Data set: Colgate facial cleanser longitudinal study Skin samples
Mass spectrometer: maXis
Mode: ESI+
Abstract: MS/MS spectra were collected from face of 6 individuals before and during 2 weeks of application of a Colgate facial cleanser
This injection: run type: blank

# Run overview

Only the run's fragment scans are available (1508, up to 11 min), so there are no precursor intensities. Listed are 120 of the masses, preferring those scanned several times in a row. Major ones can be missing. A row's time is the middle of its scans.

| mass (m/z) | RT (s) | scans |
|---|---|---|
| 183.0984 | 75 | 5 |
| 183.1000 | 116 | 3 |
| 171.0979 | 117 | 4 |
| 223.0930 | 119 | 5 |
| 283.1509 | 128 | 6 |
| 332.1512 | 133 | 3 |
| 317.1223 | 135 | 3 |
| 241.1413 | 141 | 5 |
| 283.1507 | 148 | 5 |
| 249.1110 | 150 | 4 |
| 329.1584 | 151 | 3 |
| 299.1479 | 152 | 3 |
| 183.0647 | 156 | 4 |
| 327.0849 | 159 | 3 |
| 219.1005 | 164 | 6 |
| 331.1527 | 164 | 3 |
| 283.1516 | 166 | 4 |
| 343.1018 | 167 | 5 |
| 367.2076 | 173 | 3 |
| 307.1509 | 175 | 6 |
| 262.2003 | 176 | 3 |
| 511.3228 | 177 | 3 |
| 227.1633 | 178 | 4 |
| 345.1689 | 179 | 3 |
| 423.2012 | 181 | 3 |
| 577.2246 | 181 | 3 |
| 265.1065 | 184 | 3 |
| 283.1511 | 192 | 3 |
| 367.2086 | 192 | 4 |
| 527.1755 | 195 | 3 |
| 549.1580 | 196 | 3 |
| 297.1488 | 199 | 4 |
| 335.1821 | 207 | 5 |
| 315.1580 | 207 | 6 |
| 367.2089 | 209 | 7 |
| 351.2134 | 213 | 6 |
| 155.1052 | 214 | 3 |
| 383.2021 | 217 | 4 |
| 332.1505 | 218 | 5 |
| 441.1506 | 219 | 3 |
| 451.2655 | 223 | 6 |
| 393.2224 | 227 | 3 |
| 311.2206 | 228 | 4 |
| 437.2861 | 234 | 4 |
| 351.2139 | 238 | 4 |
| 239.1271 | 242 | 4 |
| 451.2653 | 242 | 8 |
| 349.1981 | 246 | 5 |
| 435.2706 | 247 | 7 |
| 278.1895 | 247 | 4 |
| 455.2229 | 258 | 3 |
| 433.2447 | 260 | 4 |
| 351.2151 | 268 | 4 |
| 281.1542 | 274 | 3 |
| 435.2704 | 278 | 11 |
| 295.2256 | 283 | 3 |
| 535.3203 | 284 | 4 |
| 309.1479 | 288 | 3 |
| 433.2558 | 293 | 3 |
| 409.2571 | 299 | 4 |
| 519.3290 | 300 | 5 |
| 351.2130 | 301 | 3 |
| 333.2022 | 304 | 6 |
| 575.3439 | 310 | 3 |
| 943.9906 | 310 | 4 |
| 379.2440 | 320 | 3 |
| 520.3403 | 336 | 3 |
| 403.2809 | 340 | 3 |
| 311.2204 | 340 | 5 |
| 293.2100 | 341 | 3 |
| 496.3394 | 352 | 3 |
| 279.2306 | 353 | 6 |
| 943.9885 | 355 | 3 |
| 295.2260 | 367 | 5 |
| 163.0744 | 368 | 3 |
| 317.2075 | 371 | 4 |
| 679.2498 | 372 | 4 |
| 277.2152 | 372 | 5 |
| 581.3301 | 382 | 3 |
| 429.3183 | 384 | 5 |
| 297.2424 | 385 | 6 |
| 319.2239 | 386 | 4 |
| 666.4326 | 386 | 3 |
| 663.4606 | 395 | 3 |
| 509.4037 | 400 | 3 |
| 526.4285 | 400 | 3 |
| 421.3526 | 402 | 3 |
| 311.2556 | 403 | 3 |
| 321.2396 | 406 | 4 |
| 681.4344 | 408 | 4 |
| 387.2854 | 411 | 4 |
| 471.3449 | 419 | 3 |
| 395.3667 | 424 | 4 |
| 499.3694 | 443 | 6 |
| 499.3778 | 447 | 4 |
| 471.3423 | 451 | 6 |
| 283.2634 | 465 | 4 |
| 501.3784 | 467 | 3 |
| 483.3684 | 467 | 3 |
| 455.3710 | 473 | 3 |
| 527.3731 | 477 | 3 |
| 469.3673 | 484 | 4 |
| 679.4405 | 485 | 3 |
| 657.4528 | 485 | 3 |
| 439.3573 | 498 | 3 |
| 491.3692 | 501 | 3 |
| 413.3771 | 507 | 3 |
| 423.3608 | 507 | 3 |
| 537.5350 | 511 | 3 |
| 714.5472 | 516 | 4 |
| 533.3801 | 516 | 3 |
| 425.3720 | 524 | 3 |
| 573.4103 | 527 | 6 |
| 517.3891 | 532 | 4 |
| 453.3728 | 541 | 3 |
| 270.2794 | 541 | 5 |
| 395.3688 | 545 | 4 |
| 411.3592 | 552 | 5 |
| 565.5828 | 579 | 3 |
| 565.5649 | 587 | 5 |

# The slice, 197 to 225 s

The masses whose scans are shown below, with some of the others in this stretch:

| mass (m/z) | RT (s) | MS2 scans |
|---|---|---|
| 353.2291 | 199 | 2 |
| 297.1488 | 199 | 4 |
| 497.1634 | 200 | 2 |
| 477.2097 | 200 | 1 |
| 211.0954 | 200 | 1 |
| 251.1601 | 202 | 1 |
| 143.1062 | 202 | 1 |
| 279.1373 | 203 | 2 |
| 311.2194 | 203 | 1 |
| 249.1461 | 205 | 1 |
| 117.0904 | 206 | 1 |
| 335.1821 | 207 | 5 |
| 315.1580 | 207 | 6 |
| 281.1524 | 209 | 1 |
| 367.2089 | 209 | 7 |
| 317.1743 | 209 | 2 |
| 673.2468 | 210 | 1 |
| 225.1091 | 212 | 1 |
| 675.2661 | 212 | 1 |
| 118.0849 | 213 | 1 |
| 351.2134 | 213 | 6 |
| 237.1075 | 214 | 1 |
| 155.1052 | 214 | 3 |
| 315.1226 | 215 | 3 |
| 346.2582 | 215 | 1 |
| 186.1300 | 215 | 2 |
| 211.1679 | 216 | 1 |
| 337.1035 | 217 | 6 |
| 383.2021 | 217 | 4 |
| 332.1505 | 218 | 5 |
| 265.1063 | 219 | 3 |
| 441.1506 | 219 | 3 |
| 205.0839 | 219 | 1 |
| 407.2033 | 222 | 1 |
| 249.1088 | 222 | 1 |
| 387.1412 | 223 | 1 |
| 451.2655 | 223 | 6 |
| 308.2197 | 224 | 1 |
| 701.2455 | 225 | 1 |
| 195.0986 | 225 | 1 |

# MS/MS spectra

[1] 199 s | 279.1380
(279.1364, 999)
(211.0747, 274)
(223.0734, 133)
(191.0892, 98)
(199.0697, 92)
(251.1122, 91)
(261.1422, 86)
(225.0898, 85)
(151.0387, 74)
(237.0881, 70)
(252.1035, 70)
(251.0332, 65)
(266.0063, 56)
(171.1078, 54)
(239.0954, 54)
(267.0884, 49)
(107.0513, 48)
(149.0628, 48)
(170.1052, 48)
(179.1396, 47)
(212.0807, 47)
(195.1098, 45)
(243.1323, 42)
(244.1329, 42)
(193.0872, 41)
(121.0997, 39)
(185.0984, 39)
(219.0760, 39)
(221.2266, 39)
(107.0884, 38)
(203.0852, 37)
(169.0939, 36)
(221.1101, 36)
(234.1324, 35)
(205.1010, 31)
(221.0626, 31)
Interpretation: Best ion formula, uncertain: C19H19O2+.

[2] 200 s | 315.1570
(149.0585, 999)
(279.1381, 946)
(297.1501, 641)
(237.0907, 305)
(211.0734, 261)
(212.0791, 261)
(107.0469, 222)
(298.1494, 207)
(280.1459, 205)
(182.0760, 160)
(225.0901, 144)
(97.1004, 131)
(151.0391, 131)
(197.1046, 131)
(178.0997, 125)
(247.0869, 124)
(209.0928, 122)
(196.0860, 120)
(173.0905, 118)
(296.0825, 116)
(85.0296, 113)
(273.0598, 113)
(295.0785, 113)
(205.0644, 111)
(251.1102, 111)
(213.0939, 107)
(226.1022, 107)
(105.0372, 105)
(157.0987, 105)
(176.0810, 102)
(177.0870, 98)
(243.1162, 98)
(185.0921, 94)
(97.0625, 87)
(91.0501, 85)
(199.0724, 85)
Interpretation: Best ion formula, uncertain: C19H23O4+.
Peaks:
  85.0296: C4H5O2+
  97.1004: C7H13+
  149.0585: C9H9O2+
  151.0391: C8H7O3+
  211.0734: C14H11O2+
  225.0901: C15H13O2+
  237.0907: C16H13O2+
  243.1162: C19H15+
  279.1381: C19H19O2+
  297.1501: C19H21O3+

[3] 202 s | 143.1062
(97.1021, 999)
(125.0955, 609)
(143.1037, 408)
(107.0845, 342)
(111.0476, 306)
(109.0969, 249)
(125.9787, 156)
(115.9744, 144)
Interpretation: Likely formula C8H14O2 ([M+H]+, ion C8H15O2+).
Candidates for C8H14O2 [M+H]+, with the chance of each:
  gamma-Octanolactone, CCCCC1CCC(=O)O1: 10%
  CCCC1CCCC(=O)O1: 8%
  none of these: 82%
Peaks:
  97.1021: C7H13+
  107.0845: C8H11+
  125.0955: C8H13O+

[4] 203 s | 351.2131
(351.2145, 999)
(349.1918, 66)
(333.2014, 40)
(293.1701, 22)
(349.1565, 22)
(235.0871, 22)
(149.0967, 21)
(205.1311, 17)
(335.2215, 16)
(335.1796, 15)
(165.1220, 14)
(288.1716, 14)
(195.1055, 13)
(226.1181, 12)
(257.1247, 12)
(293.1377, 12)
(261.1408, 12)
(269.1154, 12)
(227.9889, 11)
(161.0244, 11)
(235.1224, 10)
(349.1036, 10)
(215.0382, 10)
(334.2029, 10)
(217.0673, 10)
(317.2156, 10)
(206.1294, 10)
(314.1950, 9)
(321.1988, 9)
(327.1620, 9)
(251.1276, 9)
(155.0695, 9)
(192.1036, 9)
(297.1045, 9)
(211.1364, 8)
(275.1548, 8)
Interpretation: Best ion formula, uncertain: C20H31O5+. This scan alone may not settle the call.

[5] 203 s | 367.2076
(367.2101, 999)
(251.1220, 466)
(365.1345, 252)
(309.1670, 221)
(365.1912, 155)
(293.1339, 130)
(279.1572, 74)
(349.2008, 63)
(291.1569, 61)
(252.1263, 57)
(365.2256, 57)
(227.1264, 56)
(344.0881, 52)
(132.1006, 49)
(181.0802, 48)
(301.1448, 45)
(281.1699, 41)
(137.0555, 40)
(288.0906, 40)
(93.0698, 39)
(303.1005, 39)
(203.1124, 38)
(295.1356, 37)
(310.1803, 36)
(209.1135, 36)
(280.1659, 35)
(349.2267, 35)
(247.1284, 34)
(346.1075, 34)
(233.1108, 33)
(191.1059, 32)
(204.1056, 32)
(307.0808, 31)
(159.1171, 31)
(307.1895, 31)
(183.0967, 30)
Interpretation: Best ion formula, uncertain: C18H32NaO6+. This scan alone may not settle the call.

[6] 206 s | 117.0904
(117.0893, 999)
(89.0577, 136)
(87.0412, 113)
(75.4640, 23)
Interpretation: Best ion formula, uncertain: C6H13O2+. This scan alone may not settle the call.

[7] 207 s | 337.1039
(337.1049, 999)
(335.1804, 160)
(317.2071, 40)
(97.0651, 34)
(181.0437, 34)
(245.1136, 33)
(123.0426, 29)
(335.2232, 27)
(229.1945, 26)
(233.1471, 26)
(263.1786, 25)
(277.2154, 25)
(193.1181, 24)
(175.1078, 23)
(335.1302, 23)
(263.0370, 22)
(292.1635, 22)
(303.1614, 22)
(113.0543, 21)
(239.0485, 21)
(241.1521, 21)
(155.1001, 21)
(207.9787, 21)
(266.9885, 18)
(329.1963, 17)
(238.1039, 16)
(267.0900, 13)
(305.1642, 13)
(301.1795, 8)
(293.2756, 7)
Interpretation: Ion formula C18H18NaO5+; adduct and structure open. This ion alone may not settle the call.

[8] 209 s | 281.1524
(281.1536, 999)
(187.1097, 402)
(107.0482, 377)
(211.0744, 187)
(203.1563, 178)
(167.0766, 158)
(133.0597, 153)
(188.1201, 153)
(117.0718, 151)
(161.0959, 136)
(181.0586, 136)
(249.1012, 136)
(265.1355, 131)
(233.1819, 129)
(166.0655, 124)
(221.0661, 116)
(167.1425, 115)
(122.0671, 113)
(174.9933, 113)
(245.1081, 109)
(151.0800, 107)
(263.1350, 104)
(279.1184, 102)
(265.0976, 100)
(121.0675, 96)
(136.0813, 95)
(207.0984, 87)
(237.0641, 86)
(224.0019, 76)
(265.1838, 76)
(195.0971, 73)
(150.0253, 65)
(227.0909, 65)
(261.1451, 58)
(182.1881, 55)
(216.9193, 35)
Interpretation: Likely formula C19H20O2 ([M+H]+, ion C19H21O2+). Some main peaks are unassigned, so the spectrum may be mixed.

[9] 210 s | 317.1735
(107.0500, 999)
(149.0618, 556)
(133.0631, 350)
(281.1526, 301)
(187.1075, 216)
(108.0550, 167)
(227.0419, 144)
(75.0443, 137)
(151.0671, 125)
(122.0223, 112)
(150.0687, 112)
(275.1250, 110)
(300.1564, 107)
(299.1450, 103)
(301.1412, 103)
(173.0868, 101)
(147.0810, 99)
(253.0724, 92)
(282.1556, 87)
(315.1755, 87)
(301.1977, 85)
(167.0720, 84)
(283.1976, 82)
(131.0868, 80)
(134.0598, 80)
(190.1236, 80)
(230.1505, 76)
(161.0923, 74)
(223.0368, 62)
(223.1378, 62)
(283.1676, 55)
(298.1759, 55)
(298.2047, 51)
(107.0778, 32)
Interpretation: Likely formula C19H24O4 ([M+H]+, ion C19H25O4+). Some main peaks are unassigned, so the spectrum may be mixed.

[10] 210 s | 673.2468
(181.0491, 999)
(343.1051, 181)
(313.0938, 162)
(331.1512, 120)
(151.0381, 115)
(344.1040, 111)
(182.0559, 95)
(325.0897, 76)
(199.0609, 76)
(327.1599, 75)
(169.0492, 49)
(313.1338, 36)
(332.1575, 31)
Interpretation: Ion formula C34H41O14+; adduct and structure open.
Peaks:
  151.0381: C8H7O3+
  169.0492: C8H9O4+
  181.0491: C9H9O4+
  199.0609: C9H11O5+
  313.0938: C14H17O8+
  325.0897: C15H17O8+
  327.1599: C20H23O4+
  331.1512: C19H23O5+

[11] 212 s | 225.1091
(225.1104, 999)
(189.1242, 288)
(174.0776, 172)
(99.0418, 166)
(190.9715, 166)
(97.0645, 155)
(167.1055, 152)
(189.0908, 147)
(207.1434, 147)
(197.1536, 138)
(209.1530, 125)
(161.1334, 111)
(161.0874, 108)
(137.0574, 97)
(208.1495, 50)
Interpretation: Best ion formula, uncertain: C10H18NaO4+. This scan alone may not settle the call.

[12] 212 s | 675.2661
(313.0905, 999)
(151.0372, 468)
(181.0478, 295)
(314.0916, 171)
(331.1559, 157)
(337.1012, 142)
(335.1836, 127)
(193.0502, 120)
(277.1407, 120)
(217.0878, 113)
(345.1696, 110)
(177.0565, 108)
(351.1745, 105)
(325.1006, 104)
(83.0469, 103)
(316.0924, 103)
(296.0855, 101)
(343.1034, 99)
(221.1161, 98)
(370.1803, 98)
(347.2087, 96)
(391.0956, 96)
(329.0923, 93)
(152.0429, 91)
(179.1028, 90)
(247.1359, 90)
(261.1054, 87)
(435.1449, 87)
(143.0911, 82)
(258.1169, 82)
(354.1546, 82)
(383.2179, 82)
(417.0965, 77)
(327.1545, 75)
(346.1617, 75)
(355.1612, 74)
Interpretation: Best ion formula, uncertain: C34H43O14+.
Candidates for C34H42O14 [M+H]+, with the chance of each:
  COc1cc(CC(CO)C(CO)Cc2ccc(OC3OC(COC(=O)c4ccc(O)c(OC)c4)C(O)C(O)C3O)c(OC)c2)ccc1O: 14%
  none of these: 86%
Peaks:
  181.0478: C9H9O4+
  193.0502: C10H9O4+
  221.1161: C13H17O3+
  277.1407: C16H21O4+
  313.0905: C14H17O8+
  331.1559: C19H23O5+
  335.1836: C19H27O5+
  343.1034: C15H19O9+
  345.1696: C20H25O5+
  347.2087: C17H31O7+
  351.1745: C26H23O+
  355.1612: C14H27O10+
  383.2179: C24H31O4+
  435.1449: C25H23O7+

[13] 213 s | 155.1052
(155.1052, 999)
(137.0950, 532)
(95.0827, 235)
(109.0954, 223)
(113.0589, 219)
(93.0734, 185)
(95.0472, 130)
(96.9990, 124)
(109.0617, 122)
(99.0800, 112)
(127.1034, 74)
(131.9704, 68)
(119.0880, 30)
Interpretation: Ion formula C9H15O2+; adduct and structure open. This scan alone may not settle the call.

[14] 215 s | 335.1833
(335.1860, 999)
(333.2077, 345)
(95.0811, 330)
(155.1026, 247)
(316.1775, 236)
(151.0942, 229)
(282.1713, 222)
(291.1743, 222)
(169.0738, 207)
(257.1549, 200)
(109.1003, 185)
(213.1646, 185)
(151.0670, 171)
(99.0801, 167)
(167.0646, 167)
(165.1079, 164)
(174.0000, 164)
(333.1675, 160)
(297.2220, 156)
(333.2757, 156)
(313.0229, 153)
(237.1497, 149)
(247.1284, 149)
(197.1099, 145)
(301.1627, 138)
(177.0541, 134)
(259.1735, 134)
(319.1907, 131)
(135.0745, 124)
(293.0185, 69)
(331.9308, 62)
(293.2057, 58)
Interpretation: Best ion formula, uncertain: C19H27O5+. This scan alone may not settle the call. Some main peaks are unassigned, so the spectrum may be mixed.

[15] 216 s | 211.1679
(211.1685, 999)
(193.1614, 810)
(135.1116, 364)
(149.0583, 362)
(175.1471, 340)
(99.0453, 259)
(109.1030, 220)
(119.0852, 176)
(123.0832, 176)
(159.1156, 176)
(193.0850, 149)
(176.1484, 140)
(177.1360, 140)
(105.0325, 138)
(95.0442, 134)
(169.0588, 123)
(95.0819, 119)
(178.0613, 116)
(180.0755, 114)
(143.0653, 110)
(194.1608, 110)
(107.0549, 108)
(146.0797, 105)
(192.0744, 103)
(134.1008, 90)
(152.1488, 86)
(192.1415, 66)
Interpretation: Ion formula C13H23O2+; adduct and structure open. This scan alone may not settle the call. Some main peaks are unassigned, so the spectrum may be mixed.

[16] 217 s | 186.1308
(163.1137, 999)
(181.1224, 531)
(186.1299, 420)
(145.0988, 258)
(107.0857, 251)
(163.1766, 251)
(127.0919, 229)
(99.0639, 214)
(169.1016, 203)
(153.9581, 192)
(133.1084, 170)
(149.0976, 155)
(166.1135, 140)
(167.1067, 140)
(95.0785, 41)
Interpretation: No confident formula. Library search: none.

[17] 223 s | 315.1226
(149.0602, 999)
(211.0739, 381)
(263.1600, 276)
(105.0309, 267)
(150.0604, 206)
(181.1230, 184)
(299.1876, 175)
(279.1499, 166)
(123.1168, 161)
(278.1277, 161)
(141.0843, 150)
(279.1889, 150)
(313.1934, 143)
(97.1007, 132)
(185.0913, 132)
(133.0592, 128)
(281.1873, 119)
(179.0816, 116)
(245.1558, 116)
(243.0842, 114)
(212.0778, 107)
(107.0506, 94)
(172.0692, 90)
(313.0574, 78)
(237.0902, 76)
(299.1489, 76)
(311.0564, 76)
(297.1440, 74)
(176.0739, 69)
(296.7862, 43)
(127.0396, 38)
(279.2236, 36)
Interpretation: Likely formula C18H18O5 ([M+H]+, ion C18H19O5+). Some main peaks are unassigned, so the spectrum may be mixed.

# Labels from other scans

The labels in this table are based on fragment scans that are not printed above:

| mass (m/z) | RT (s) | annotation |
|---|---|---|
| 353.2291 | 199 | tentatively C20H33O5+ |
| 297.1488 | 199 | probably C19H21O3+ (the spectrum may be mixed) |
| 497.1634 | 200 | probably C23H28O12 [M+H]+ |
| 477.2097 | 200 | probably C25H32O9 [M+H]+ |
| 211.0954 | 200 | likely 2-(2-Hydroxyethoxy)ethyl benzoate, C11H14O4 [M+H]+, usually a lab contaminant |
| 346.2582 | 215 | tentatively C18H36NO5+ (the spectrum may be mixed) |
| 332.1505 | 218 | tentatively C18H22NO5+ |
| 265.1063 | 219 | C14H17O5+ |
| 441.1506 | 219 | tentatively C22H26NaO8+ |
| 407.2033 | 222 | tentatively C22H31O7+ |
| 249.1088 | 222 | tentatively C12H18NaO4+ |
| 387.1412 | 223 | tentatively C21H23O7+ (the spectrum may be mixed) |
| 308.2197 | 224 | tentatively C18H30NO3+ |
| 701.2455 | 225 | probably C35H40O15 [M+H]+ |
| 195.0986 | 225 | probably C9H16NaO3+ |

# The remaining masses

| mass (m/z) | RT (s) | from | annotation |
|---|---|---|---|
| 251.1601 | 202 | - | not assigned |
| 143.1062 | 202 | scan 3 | probably C8H14O2 [M+H]+ |
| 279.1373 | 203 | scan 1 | tentatively C19H19O2+ |
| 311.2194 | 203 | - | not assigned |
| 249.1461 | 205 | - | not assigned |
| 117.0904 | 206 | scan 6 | tentatively C6H13O2+ |
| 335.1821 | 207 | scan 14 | tentatively C19H27O5+ (the spectrum may be mixed) |
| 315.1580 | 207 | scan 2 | tentatively C19H23O4+ |
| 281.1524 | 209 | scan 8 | probably C19H20O2 [M+H]+ (the spectrum may be mixed) |
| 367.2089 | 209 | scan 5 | tentatively C18H32NaO6+ |
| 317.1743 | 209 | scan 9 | probably C19H24O4 [M+H]+ (the spectrum may be mixed) |
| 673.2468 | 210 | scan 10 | C34H41O14+ |
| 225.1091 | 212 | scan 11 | tentatively C10H18NaO4+ |
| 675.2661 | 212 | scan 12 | tentatively C34H43O14+ |
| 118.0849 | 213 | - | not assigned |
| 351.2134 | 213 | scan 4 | tentatively C20H31O5+ |
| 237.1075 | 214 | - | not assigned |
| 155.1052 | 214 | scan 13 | probably C9H15O2+ |
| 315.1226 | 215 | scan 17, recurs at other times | probably C18H18O5 [M+H]+ (the spectrum may be mixed) (perhaps background, or a peak's tail) |
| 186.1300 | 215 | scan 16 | not assigned |
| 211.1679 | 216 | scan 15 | probably C13H23O2+ (the spectrum may be mixed) |
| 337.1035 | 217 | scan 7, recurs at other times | probably C18H18NaO5+ (perhaps background, or a peak's tail) |
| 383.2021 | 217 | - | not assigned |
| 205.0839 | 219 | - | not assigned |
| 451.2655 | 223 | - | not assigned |